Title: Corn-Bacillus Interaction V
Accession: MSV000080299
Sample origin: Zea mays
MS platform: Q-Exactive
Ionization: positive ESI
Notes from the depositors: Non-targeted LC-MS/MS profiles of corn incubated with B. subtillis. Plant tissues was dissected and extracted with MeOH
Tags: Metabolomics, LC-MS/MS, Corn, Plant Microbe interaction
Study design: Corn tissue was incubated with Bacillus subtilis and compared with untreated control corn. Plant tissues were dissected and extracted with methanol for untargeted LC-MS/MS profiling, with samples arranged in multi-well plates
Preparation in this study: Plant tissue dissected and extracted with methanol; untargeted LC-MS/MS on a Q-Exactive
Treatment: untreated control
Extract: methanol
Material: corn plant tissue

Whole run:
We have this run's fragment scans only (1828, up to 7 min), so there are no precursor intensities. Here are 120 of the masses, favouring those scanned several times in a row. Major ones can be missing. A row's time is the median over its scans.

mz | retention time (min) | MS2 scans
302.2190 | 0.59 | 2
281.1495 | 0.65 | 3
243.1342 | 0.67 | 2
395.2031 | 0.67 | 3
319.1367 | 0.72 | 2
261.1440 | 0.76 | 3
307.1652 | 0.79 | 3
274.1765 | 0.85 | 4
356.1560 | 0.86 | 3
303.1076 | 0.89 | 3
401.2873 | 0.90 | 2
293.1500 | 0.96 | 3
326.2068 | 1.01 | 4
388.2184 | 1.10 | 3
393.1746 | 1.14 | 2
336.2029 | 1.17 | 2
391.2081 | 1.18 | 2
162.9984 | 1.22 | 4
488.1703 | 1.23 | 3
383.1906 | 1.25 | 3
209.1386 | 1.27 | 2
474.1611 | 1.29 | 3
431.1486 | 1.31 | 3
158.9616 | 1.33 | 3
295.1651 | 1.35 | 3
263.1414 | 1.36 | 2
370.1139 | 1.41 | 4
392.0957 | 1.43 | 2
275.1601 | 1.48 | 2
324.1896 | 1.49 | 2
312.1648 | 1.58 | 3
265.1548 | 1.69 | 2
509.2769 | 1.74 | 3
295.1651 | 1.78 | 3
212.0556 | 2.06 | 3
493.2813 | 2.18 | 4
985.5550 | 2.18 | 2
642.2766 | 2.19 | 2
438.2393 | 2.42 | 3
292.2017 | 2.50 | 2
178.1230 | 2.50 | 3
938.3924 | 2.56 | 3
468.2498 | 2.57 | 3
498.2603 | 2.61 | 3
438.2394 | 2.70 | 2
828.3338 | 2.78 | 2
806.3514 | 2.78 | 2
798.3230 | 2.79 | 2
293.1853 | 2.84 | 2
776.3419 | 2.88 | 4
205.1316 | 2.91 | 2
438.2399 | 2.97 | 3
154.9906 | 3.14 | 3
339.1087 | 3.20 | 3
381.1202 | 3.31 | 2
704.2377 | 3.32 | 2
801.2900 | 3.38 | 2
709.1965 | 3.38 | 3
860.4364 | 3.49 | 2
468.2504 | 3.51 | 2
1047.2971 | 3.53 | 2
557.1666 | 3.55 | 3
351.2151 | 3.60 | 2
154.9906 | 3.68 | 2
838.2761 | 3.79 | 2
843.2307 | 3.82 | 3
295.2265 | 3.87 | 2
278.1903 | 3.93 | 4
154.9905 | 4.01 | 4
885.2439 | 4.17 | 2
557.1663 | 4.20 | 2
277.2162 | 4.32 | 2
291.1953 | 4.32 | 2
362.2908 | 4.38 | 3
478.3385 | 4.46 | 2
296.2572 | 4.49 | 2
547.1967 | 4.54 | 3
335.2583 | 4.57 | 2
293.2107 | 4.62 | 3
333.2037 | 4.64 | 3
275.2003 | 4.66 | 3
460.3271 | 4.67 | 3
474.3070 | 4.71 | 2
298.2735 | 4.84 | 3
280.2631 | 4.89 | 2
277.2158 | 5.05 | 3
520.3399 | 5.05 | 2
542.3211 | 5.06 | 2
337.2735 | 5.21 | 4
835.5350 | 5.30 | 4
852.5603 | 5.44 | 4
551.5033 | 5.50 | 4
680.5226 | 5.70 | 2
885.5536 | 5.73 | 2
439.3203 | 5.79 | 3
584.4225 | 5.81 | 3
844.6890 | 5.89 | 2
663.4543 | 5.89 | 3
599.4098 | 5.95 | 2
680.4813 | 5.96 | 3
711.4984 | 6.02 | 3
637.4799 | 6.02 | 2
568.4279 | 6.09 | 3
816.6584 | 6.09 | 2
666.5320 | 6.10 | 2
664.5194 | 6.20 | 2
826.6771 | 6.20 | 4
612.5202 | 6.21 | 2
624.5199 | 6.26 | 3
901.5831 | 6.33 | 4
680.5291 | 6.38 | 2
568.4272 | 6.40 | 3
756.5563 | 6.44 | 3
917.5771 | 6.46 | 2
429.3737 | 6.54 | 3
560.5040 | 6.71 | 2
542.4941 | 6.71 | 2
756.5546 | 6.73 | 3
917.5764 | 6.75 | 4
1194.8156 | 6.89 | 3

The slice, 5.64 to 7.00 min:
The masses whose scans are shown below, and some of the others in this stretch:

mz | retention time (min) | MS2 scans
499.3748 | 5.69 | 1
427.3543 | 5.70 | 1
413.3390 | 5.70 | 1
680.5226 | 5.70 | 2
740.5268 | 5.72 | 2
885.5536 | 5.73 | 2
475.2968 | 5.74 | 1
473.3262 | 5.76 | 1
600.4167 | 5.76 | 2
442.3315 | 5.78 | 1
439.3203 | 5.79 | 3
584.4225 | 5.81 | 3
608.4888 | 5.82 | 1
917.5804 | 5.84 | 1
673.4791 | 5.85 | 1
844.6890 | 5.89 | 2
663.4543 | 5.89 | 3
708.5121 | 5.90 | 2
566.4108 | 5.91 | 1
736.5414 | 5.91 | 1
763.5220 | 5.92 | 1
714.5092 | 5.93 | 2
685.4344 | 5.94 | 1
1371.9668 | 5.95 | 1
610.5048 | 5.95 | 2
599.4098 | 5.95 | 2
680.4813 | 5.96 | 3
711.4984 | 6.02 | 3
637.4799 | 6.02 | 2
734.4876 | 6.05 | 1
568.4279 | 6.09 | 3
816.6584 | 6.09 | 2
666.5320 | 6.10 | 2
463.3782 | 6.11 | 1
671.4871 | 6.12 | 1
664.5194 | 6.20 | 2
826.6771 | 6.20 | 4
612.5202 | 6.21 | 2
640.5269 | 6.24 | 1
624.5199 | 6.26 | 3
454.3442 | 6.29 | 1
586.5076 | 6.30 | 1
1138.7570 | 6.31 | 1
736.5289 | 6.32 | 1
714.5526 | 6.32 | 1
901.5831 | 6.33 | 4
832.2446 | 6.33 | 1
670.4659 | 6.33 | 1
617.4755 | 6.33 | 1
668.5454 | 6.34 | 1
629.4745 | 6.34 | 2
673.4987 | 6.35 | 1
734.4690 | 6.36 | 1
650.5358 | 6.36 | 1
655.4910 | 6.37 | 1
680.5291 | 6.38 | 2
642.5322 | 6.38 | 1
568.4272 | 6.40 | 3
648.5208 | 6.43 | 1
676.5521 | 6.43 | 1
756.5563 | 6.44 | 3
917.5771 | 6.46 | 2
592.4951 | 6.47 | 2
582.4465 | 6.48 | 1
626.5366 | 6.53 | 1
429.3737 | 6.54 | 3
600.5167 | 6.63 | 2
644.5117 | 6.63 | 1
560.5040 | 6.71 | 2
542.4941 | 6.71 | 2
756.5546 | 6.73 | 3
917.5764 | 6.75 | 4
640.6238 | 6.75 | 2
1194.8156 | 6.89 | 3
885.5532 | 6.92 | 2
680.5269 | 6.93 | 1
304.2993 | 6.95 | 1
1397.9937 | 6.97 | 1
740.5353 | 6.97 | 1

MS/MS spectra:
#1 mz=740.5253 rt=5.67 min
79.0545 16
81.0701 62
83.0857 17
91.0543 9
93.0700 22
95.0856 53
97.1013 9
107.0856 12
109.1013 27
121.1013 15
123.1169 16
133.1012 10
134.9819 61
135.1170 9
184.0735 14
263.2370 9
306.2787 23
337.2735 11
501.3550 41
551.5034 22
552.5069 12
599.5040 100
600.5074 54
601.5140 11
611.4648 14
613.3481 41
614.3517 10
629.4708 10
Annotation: Ion formula C41H75NO8P+; adduct and structure open. Class: Glycerophospholipids. This scan alone may not settle the call.
Peak formulas, by exact mass: 79.0545 C6H7+; 81.0701 C6H9+; 83.0857 C6H11+; 91.0543 C7H7+; 93.0700 C7H9+; 95.0856 C7H11+; 97.1013 C7H13+; 107.0856 C8H11+; 109.1013 C8H13+; 121.1013 C9H13+; 123.1169 C9H15+; 133.1012 C10H13+; 135.1170 C10H15+; 184.0735 C5H15NO4P+; 263.2370 C18H31O+; 306.2787 C20H36NO+; 337.2735 C21H37O3+; 501.3550 C24H54O8P+; 551.5034 C35H67O4+; 599.5040 C39H67O4+; 629.4708 C39H66O4P+

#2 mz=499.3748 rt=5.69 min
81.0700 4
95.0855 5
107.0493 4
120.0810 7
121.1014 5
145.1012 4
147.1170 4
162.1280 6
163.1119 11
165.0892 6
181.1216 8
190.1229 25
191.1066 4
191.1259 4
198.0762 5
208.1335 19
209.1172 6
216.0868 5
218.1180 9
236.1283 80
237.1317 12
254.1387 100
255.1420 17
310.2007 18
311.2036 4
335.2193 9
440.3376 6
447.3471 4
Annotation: Ion formula probably C27H51N2O6+.
Peak formulas, by exact mass: 95.0855 C7H11+; 107.0493 C7H7O+; 120.0810 C8H10N+; 121.1014 C9H13+; 162.1280 C11H16N+; 163.1119 C11H15O+; 181.1216 C11H17O2+; 190.1229 C12H16NO+; 198.0762 C9H12NO4+; 208.1335 C12H18NO2+; 209.1172 C12H17O3+; 216.0868 C9H14NO5+; 218.1180 C13H16NO2+; 236.1283 C13H18NO3+; 254.1387 C13H20NO4+; 310.2007 C17H28NO4+; 335.2193 C15H31N2O6+; 440.3376 C25H46NO5+ loss of C2H5NO

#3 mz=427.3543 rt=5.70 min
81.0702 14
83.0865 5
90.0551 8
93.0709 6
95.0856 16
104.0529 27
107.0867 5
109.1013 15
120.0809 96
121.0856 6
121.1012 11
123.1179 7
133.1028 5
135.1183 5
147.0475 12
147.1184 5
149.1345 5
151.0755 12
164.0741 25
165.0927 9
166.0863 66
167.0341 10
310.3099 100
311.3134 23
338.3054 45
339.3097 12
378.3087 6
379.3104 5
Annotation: Ion formula probably C24H47N2O4+. This scan alone may not settle the call.
Peak formulas, by exact mass: 81.0702 C6H9+; 83.0865 C6H11+; 90.0551 C3H8NO2+; 93.0709 C7H9+; 95.0856 C7H11+; 109.1013 C8H13+; 120.0809 C8H10N+; 121.1012 C9H13+; 151.0755 C9H11O2+; 166.0863 C9H12NO2+; 167.0341 C8H7O4+; 310.3099 C20H40NO+; 338.3054 C21H40NO2+ loss of C3H7NO2

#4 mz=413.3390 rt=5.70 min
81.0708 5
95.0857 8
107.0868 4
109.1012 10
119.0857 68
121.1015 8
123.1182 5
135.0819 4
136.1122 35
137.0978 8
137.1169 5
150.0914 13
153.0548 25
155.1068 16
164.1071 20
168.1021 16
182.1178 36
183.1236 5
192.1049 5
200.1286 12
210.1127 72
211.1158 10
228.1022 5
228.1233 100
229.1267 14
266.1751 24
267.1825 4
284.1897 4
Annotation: Ion formula probably C23H45N2O4+.
Peak formulas, by exact mass: 81.0708 C6H9+; 95.0857 C7H11+; 109.1012 C8H13+; 119.0857 C9H11+; 121.1015 C9H13+; 136.1122 C9H14N+; 150.0914 C9H12NO+; 153.0548 C8H9O3+; 155.1068 C9H15O2+; 164.1071 C10H14NO+; 168.1021 C9H14NO2+; 182.1178 C10H16NO2+; 200.1286 C10H18NO3+; 210.1127 C11H16NO3+; 228.1233 C11H18NO4+

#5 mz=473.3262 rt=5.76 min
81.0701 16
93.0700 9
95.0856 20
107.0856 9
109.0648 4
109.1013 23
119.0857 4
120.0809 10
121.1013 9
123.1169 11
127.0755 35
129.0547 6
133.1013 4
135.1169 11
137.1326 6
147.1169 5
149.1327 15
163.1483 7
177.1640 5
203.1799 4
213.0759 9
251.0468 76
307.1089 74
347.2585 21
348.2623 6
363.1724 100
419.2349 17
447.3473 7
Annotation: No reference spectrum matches. No formula scored well. By mass alone: 163.1483 C12H19+, 149.1327 C11H17+, 137.1326 C10H17+, 135.1169 C10H15+, 123.1169 C9H15+, 121.1013 C9H13+, 120.0809 C8H10N+, 109.1013 C8H13+, 107.0856 C8H11+, 95.0856 C7H11+, 93.0700 C7H9+, 81.0701 C6H9+.

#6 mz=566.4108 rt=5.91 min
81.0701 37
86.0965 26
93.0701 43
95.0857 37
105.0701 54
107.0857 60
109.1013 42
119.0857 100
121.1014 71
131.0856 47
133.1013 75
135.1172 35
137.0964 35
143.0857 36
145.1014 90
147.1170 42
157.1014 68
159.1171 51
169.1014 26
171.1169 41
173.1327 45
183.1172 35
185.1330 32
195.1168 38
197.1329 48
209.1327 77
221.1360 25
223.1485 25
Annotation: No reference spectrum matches. Ranked ion formulas (unconfirmed): C38H52N3O+ 0.13. By mass alone: 173.1327 C13H17+, 171.1169 C13H15+, 169.1014 C13H13+, 159.1171 C12H15+, 157.1014 C12H13+, 147.1170 C11H15+, 145.1014 C11H13+, 143.0857 C11H11+, 137.0964 C9H13O+, 135.1172 C10H15+, 133.1013 C10H13+, 131.0856 C10H11+, 121.1014 C9H13+, 119.0857 C9H11+, 109.1013 C8H13+, 107.0857 C8H11+, 105.0701 C8H9+, 95.0857 C7H11+, 93.0701 C7H9+, 86.0965 C5H12N+, 81.0701 C6H9+. Possible markers: 86.0965 (leucine or isoleucine immonium).

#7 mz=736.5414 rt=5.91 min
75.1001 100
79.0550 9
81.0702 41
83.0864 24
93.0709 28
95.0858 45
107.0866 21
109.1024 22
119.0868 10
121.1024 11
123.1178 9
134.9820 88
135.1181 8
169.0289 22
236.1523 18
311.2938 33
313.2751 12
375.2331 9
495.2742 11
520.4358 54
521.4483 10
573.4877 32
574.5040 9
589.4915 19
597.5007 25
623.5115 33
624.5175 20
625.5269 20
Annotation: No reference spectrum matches. No formula scored well. By mass alone: 123.1178 C9H15+, 95.0858 C7H11+, 83.0864 C6H11+, 81.0702 C6H9+, 79.0550 C6H7+.

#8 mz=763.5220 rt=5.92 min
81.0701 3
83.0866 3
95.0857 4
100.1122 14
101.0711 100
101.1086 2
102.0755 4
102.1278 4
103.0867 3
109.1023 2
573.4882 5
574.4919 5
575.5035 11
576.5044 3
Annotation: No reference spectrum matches. No formula scored well. By mass alone: 101.0711 C4H9N2O+, 100.1122 C6H14N+.

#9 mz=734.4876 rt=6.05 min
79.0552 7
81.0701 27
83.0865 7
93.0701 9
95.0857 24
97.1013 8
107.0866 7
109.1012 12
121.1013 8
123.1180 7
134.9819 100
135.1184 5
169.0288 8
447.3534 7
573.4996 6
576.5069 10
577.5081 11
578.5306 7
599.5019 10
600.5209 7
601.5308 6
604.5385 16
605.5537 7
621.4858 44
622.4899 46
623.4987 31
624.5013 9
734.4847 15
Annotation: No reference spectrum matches. No formula scored well. By mass alone: 121.1013 C9H13+, 109.1012 C8H13+, 97.1013 C7H13+, 95.0857 C7H11+, 93.0701 C7H9+, 83.0865 C6H11+, 81.0701 C6H9+, 79.0552 C6H7+.

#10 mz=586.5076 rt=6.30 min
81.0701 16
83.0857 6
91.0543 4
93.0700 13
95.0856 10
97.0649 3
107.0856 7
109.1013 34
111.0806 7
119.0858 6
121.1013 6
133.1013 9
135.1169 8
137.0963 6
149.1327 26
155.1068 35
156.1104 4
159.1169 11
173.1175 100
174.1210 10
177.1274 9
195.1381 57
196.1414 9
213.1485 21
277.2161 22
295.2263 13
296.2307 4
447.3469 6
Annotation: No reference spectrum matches. Ranked ion formulas (unconfirmed): C34H68NO6+ 0.37. By mass alone: 159.1169 C12H15+, 149.1327 C11H17+, 137.0963 C9H13O+, 135.1169 C10H15+, 133.1013 C10H13+, 121.1013 C9H13+, 119.0858 C9H11+, 111.0806 C7H11O+, 109.1013 C8H13+, 107.0856 C8H11+, 95.0856 C7H11+, 93.0700 C7H9+, 83.0857 C6H11+, 81.0701 C6H9+.

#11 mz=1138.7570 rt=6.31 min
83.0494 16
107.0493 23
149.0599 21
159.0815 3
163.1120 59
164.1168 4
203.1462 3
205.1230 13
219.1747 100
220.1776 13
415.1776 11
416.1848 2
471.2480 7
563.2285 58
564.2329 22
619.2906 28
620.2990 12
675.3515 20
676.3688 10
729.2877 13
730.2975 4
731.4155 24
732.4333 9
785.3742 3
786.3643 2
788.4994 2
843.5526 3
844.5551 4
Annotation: Ion formula probably C69H104NO12+.
Peak formulas, by exact mass: 83.0494 C5H7O+; 107.0493 C7H7O+; 149.0599 C9H9O2+; 163.1120 C11H15O+; 205.1230 C13H17O2+; 219.1747 C15H23O+; 675.3515 C40H51O9+; 676.3688 C36H54NO11+; 729.2877 C41H45O12+; 731.4155 C44H59O9+; 732.4333 C40H62NO11+
Chance of each structure for C69H100O12 [M+NH4]+: CC(C)(C)c1cc(CCC(=O)OC(OC(=O)CCc2cc(C(C)(C)C)c(O)c(C(C)(C)C)c2)(OC(=O)CCc2cc(C(C)(C)C)c(O)c(C(C)(C)C)c2)OC(=O)CCc2cc(C(C)(C)C)c(O)c(C(C)(C)C)c2)cc(C(C)(C)C)c1O, p=0.11; CC(C)(C)c1cc(CCC(=O)OCC(COC(=O)CCc2cc(C(C)(C)C)c(O)c(C(C)(C)C)c2)(COC(=O)CCc2cc(C(C)(C)C)c(O)c(C(C)(C)C)c2)COC(=O)CCc2cc(C(C)(C)C)c(O)c(C(C)(C)C)c2)ccc1O, p=0.09; something else, p=0.80

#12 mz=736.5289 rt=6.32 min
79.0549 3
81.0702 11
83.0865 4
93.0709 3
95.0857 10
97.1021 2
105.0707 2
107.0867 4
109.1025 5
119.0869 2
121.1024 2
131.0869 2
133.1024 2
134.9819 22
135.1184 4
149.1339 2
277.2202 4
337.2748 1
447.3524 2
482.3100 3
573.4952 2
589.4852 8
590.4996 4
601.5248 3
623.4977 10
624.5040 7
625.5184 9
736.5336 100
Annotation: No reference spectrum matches. No formula scored well. By mass alone: 105.0707 C8H9+, 97.1021 C7H13+, 95.0857 C7H11+, 83.0865 C6H11+, 81.0702 C6H9+, 79.0549 C6H7+.

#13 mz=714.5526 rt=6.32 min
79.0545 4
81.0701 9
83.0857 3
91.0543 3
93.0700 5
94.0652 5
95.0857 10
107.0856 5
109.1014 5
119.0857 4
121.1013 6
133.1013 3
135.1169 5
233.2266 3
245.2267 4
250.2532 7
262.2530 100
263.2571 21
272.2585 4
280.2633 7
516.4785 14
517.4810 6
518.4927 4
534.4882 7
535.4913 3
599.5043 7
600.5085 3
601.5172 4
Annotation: Tentatively the lipid HexCer 34:2;O3 (C40H75NO9, [M+H]+).
Peak formulas, by exact mass: 79.0545 C6H7+; 81.0701 C6H9+; 93.0700 C7H9+; 94.0652 C6H8N+; 95.0857 C7H11+; 107.0856 C8H11+; 109.1014 C8H13+; 121.1013 C9H13+; 135.1169 C10H15+; 245.2267 C18H29+; 250.2532 C17H32N+; 262.2530 C18H32N+; 280.2633 C18H34NO+; 516.4785 C34H62NO2+; 534.4882 C34H64NO3+; 599.5043 C39H67O4+; 601.5172 C39H69O4+

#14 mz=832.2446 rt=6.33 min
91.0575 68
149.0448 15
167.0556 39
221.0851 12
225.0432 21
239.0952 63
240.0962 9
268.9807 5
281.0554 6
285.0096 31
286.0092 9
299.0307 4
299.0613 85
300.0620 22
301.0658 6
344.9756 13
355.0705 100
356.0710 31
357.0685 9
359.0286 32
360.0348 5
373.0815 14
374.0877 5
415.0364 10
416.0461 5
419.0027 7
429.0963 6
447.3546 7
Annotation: Likely siloxane background ion.

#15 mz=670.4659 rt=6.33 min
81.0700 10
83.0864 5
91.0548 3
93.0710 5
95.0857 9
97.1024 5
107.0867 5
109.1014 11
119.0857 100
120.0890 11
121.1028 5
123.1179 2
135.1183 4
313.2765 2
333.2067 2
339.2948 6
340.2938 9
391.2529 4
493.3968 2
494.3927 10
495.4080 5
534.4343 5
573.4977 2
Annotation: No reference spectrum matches. No formula scored well. By mass alone: 119.0857 C9H11+, 109.1014 C8H13+, 95.0857 C7H11+, 81.0700 C6H9+.

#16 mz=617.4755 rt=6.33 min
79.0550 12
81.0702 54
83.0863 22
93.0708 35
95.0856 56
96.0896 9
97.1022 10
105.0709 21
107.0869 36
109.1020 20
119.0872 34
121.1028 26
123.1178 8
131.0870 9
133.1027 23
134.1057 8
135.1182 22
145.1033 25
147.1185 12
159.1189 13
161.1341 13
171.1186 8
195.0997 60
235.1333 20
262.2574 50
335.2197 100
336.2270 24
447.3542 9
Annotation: Ion formula probably C36H66NaO6+.
Peak formulas, by exact mass: 79.0550 C6H7+; 81.0702 C6H9+; 83.0863 C6H11+; 93.0708 C7H9+; 95.0856 C7H11+; 97.1022 C7H13+; 105.0709 C8H9+; 109.1020 C8H13+; 123.1178 C9H15+; 195.0997 C9H16NaO3+; 235.1333 C14H19O3+; 335.2197 C18H32NaO4+

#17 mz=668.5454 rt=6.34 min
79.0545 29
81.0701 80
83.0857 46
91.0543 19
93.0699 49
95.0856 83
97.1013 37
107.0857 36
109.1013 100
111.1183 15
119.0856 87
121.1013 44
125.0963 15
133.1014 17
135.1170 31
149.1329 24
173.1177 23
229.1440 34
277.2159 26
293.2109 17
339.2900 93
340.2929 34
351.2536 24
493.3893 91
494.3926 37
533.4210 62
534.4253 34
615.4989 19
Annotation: Ion formula probably C39H74NO7+.
Peak formulas, by exact mass: 79.0545 C6H7+; 81.0701 C6H9+; 83.0857 C6H11+; 91.0543 C7H7+; 93.0699 C7H9+; 95.0856 C7H11+; 97.1013 C7H13+; 107.0857 C8H11+; 109.1013 C8H13+; 119.0856 C9H11+; 121.1013 C9H13+; 125.0963 C8H13O+; 133.1014 C10H13+; 135.1170 C10H15+; 149.1329 C11H17+; 173.1177 C9H17O3+; 229.1440 C12H21O4+; 277.2159 C18H29O2+; 293.2109 C18H29O3+; 339.2900 C21H39O3+; 351.2536 C21H35O4+; 493.3893 C30H53O5+; 534.4253 C33H58O5+•; 615.4989 C39H67O5+ loss of 2 H2O + NH3

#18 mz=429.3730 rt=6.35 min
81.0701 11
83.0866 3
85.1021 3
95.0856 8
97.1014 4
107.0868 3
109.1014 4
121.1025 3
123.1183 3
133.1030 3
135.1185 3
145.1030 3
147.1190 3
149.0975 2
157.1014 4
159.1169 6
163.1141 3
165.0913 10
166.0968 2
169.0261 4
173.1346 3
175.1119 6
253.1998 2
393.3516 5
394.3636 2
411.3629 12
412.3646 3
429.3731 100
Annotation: [M+H]+ of C29H48O2; a weak lead is CCC(CCC(C)C1CCC2C3C(=O)C=C4CC(O)CCC4(C)C3CCC12C)C(C)C or something close to it. Class: Steroids and steroid derivatives.
Peak formulas, by exact mass: 81.0701 C6H9+; 85.1021 C6H13+; 95.0856 C7H11+; 97.1014 C7H13+; 109.1014 C8H13+; 157.1014 C12H13+; 159.1169 C12H15+; 165.0913 C10H13O2+; 175.1119 C12H15O+; 393.3516 C29H45+ loss of 2 H2O; 411.3629 C29H47O+ loss of H2O; 429.3731 precursor
Chance of each structure for C29H48O2 [M+H]+: CCC(CCC(C)C1CCC2C3C(=O)C=C4CC(O)CCC4(C)C3CCC12C)C(C)C, p=0.36; Stigmastane-3,6-dione, CCC(CCC(C)C1CCC2C3CC(=O)C4CC(=O)CCC4(C)C3CCC12C)C(C)C, p=0.05; CCC(CCC(C)C1CCC2C3C(C=O)=C4CC(O)CCC4(C)C3CCC12C)C(C)C, p=0.05; CCC(CCC(C)C1CCC2C3C(=O)C(=O)C4CCCCC4(C)C3CCC12C)C(C)C, p=0.04; CC(C)C(CCO)CCC(C)C1CCC2C3C(=O)C=C4CCCCC4(C)C3CCC12C, p=0.03; something else, p=0.47

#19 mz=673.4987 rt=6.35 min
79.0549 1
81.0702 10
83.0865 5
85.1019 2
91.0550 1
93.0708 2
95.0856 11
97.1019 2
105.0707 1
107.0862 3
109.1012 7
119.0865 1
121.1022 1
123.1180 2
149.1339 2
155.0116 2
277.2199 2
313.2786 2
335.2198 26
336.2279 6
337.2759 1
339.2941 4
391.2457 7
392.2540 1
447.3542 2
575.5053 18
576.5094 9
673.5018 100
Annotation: Ion formula probably C39H70NaO7+.
Peak formulas, by exact mass: 79.0549 C6H7+; 81.0702 C6H9+; 83.0865 C6H11+; 85.1019 C6H13+; 91.0550 C7H7+; 93.0708 C7H9+; 95.0856 C7H11+; 97.1019 C7H13+; 105.0707 C8H9+; 107.0862 C8H11+; 109.1012 C8H13+; 119.0865 C9H11+; 121.1022 C9H13+; 335.2198 C18H32NaO4+; 391.2457 C21H36NaO5+; 575.5053 C37H67O4+ loss of C2H3NaO3; 673.5018 precursor

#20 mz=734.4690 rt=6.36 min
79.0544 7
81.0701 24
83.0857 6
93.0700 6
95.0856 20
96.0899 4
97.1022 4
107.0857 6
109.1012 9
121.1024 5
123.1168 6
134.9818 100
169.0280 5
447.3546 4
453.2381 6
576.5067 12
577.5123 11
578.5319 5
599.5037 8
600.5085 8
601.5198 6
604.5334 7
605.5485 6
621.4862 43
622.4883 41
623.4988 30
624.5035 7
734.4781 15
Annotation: Ion formula probably C39H70NNaO8P+. This ion alone may not settle the call.
Peak formulas, by exact mass: 79.0544 C6H7+; 81.0701 C6H9+; 83.0857 C6H11+; 93.0700 C7H9+; 95.0856 C7H11+; 107.0857 C8H11+; 109.1012 C8H13+; 123.1168 C9H15+; 134.9818 CH5NaO4P+; 601.5198 C37H70NaO4+; 604.5334 C38H70NO4+; 734.4781 precursor

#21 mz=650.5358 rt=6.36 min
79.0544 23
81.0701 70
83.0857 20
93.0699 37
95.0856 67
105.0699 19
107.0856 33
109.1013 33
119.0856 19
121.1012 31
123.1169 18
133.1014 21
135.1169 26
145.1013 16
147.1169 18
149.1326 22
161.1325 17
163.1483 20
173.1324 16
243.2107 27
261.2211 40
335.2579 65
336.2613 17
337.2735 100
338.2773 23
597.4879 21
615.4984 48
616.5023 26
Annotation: Ion formula probably C39H72NO6+.
Peak formulas, by exact mass: 79.0544 C6H7+; 81.0701 C6H9+; 83.0857 C6H11+; 93.0699 C7H9+; 95.0856 C7H11+; 105.0699 C8H9+; 107.0856 C8H11+; 109.1013 C8H13+; 119.0856 C9H11+; 121.1012 C9H13+; 123.1169 C9H15+; 133.1014 C10H13+; 135.1169 C10H15+; 145.1013 C11H13+; 147.1169 C11H15+; 149.1326 C11H17+; 161.1325 C12H17+; 163.1483 C12H19+; 173.1324 C13H17+; 243.2107 C18H27+; 261.2211 C18H29O+; 335.2579 C21H35O3+; 337.2735 C21H37O3+; 597.4879 C39H65O4+ loss of 2 H2O + NH3; 615.4984 C39H67O5+ loss of H2O + NH3

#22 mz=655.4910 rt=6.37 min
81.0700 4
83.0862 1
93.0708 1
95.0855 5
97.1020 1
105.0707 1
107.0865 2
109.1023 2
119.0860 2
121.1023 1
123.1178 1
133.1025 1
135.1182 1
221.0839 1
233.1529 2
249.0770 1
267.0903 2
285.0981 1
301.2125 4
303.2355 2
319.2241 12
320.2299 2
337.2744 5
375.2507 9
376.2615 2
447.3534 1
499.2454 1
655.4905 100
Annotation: Ion formula probably C39H68NaO6+.
Peak formulas, by exact mass: 81.0700 C6H9+; 83.0862 C6H11+; 93.0708 C7H9+; 95.0855 C7H11+; 97.1020 C7H13+; 105.0707 C8H9+; 107.0865 C8H11+; 119.0860 C9H11+; 121.1023 C9H13+; 123.1178 C9H15+; 233.1529 C15H21O2+; 249.0770 C13H13O5+; 301.2125 C18H30NaO2+; 319.2241 C18H32NaO3+; 337.2744 C21H37O3+; 375.2507 C21H36NaO4+; 376.2615 C23H36O4+•; 655.4905 precursor

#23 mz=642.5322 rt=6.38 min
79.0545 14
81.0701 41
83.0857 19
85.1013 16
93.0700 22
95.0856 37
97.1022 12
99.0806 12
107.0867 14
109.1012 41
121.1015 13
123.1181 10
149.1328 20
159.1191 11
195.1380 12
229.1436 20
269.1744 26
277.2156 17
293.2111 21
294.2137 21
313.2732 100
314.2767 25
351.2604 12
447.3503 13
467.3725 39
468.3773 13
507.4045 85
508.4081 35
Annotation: Ion formula probably C37H72NO7+.
Peak formulas, by exact mass: 79.0545 C6H7+; 81.0701 C6H9+; 83.0857 C6H11+; 85.1013 C6H13+; 93.0700 C7H9+; 95.0856 C7H11+; 97.1022 C7H13+; 99.0806 C6H11O+; 109.1012 C8H13+; 121.1015 C9H13+; 149.1328 C11H17+; 195.1380 C12H19O2+; 229.1436 C12H21O4+; 269.1744 C15H25O4+; 277.2156 C18H29O2+; 293.2111 C18H29O3+; 313.2732 C19H37O3+; 467.3725 C28H51O5+

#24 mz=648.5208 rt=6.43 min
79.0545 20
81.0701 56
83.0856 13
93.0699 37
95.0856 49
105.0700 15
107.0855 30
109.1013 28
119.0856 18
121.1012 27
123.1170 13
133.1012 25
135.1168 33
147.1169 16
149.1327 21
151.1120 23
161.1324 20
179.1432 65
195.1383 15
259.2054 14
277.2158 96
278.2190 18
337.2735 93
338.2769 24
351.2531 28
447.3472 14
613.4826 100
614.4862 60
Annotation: Ion formula probably C39H70NO6+.
Peak formulas, by exact mass: 79.0545 C6H7+; 81.0701 C6H9+; 83.0856 C6H11+; 93.0699 C7H9+; 95.0856 C7H11+; 105.0700 C8H9+; 107.0855 C8H11+; 109.1013 C8H13+; 119.0856 C9H11+; 121.1012 C9H13+; 123.1170 C9H15+; 133.1012 C10H13+; 135.1168 C10H15+; 147.1169 C11H15+; 149.1327 C11H17+; 151.1120 C10H15O+; 161.1324 C12H17+; 179.1432 C12H19O+; 195.1383 C12H19O2+; 259.2054 C18H27O+; 277.2158 C18H29O2+; 337.2735 C21H37O3+; 351.2531 C21H35O4+; 447.3472 C28H47O4+; 613.4826 C39H65O5+ loss of H2O + NH3

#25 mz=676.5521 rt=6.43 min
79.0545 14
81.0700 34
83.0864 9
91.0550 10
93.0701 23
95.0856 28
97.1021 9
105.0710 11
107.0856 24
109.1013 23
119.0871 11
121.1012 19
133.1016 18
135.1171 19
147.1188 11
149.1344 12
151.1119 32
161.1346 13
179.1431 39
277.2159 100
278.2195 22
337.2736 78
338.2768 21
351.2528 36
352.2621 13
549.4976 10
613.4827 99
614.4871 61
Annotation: Ion formula probably C41H74NO6+.
Peak formulas, by exact mass: 79.0545 C6H7+; 81.0700 C6H9+; 83.0864 C6H11+; 91.0550 C7H7+; 93.0701 C7H9+; 95.0856 C7H11+; 97.1021 C7H13+; 107.0856 C8H11+; 109.1013 C8H13+; 121.1012 C9H13+; 133.1016 C10H13+; 135.1171 C10H15+; 151.1119 C10H15O+; 179.1431 C12H19O+; 277.2159 C18H29O2+; 337.2736 C21H37O3+; 351.2528 C21H35O4+; 352.2621 C24H34NO+; 613.4827 C39H65O5+

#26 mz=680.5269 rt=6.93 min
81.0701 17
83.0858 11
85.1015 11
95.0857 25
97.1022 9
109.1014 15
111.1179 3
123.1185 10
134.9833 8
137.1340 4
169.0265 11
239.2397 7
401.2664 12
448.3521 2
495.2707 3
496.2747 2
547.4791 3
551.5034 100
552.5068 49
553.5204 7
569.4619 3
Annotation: Ion formula probably C36H75NO8P+.
Peak formulas, by exact mass: 81.0701 C6H9+; 83.0858 C6H11+; 85.1015 C6H13+; 95.0857 C7H11+; 97.1022 C7H13+; 109.1014 C8H13+; 169.0265 C4H10O5P+; 401.2664 C18H42O7P+; 551.5034 C35H67O4+; 553.5204 C35H69O4+

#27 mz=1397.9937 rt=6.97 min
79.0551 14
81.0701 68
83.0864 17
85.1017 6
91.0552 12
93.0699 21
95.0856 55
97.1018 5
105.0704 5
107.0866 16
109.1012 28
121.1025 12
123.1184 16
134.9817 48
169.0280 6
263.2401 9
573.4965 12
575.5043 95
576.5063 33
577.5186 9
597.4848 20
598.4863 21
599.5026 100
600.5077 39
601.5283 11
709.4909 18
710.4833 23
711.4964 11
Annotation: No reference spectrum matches. No formula scored well. By mass alone: 109.1012 C8H13+, 105.0704 C8H9+, 97.1018 C7H13+, 95.0856 C7H11+, 93.0699 C7H9+, 91.0552 C7H7+, 85.1017 C6H13+, 83.0864 C6H11+, 81.0701 C6H9+, 79.0551 C6H7+.

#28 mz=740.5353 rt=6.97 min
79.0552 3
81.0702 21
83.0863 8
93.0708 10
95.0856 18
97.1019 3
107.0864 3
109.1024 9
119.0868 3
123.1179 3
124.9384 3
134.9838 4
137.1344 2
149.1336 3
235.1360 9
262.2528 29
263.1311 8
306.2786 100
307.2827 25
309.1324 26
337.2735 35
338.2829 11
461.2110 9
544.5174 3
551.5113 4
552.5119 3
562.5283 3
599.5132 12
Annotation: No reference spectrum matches. No formula scored well. Losses from the precursor: C2H8NO4P to 599.5132. By mass alone: 95.0856 C7H11+, 93.0708 C7H9+, 83.0863 C6H11+, 81.0702 C6H9+.

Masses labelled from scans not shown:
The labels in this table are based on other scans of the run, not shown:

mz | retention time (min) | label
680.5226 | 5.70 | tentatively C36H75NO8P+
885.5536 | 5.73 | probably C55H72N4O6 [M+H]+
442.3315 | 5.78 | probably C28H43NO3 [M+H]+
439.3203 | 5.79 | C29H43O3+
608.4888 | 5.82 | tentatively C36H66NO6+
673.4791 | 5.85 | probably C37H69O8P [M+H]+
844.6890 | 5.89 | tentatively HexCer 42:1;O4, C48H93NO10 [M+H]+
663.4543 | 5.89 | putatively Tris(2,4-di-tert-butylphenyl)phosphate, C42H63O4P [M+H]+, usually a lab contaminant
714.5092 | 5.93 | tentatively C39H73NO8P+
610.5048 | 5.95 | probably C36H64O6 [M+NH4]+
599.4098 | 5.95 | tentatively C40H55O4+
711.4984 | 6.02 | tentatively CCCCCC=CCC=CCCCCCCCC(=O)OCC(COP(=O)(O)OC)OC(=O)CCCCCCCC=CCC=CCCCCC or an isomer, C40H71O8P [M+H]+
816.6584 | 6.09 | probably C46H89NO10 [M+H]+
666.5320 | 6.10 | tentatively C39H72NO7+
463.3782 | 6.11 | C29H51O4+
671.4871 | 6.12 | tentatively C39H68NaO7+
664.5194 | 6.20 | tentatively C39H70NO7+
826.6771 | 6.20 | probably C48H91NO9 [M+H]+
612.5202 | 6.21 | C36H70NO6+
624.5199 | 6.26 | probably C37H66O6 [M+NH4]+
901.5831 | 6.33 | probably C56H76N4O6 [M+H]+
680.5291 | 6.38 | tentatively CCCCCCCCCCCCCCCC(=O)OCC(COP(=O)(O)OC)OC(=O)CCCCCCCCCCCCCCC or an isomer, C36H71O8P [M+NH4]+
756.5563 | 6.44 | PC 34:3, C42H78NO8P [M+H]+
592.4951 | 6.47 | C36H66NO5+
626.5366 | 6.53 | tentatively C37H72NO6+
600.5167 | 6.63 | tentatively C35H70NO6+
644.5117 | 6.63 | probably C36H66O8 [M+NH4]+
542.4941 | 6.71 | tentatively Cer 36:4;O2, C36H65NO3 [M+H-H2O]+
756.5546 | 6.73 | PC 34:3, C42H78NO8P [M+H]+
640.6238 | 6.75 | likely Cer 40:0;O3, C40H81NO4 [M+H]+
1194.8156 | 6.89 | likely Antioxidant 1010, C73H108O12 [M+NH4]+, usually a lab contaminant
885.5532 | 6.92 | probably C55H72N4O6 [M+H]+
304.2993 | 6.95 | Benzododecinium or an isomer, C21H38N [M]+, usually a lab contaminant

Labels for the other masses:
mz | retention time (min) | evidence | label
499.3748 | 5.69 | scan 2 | tentatively C27H51N2O6+
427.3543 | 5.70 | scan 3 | tentatively C24H47N2O4+
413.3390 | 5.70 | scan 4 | tentatively C23H45N2O4+
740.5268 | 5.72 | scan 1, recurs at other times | probably C41H75NO8P+ (perhaps background, or a peak's tail)
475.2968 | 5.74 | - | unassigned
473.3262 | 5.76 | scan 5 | unassigned
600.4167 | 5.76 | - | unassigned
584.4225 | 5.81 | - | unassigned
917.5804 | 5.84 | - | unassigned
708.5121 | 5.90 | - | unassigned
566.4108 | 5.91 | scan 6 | unassigned
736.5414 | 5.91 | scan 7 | unassigned
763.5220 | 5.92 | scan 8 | unassigned
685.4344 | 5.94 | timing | probably [M+Na]+ of the molecule that gives 663.4543 (putatively Tris(2,4-di-tert-butylphenyl)phosphate), usually a lab contaminant
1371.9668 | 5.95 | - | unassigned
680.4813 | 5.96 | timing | probably [M+NH4]+ of the molecule that gives 663.4543 (putatively Tris(2,4-di-tert-butylphenyl)phosphate), usually a lab contaminant
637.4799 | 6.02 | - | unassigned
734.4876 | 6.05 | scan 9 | unassigned
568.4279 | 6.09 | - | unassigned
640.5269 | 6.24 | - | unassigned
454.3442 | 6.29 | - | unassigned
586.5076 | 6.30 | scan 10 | unassigned
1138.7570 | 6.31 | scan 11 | tentatively C69H104NO12+
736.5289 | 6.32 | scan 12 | unassigned
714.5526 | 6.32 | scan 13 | tentatively HexCer 34:2;O3, C40H75NO9 [M+H]+
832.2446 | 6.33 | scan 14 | probably a siloxane background ion
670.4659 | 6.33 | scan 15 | unassigned
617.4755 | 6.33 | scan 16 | tentatively C36H66NaO6+
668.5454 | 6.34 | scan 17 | tentatively C39H74NO7+
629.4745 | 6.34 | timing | probably [M+Na]+ of the molecule that gives 624.5199 (C37H66O6)
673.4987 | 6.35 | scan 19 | tentatively C39H70NaO7+
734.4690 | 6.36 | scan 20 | tentatively C39H70NNaO8P+
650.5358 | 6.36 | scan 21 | tentatively C39H72NO6+
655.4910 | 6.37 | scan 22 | tentatively C39H68NaO6+
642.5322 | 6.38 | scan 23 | tentatively C37H72NO7+
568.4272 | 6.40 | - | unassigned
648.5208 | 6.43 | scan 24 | tentatively C39H70NO6+
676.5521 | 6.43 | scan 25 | tentatively C41H74NO6+
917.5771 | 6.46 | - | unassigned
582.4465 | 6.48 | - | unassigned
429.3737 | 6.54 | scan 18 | tentatively CCC(CCC(C)C1CCC2C3C(=O)C=C4CC(O)CCC4(C)C3CCC12C)C(C)C or an isomer, C29H48O2 [M+H]+
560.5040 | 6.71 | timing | probably [M+H]+ of the molecule that gives 542.4941 (tentatively Cer 36:4;O2)
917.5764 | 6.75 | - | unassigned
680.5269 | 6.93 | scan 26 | tentatively C36H75NO8P+
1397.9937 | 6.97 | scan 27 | unassigned
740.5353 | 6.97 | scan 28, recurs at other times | unassigned (perhaps background, or a peak's tail)

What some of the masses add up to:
- At 5.89 min, 3 masses probably come from one molecule, putatively Tris(2,4-di-tert-butylphenyl)phosphate (C42H63O4P), usually a lab contaminant: 663.4543 [M+H]+, 685.4344 [M+Na]+ and 680.4813 [M+NH4]+.
- At 6.26 min, 2 masses probably come from one molecule, C37H66O6: 624.5199 [M+NH4]+ and 629.4745 [M+Na]+.
- At 6.71 min, 2 masses probably come from one molecule, tentatively Cer 36:4;O2 (C36H65NO3): 542.4941 [M+H-H2O]+ and 560.5040 [M+H]+.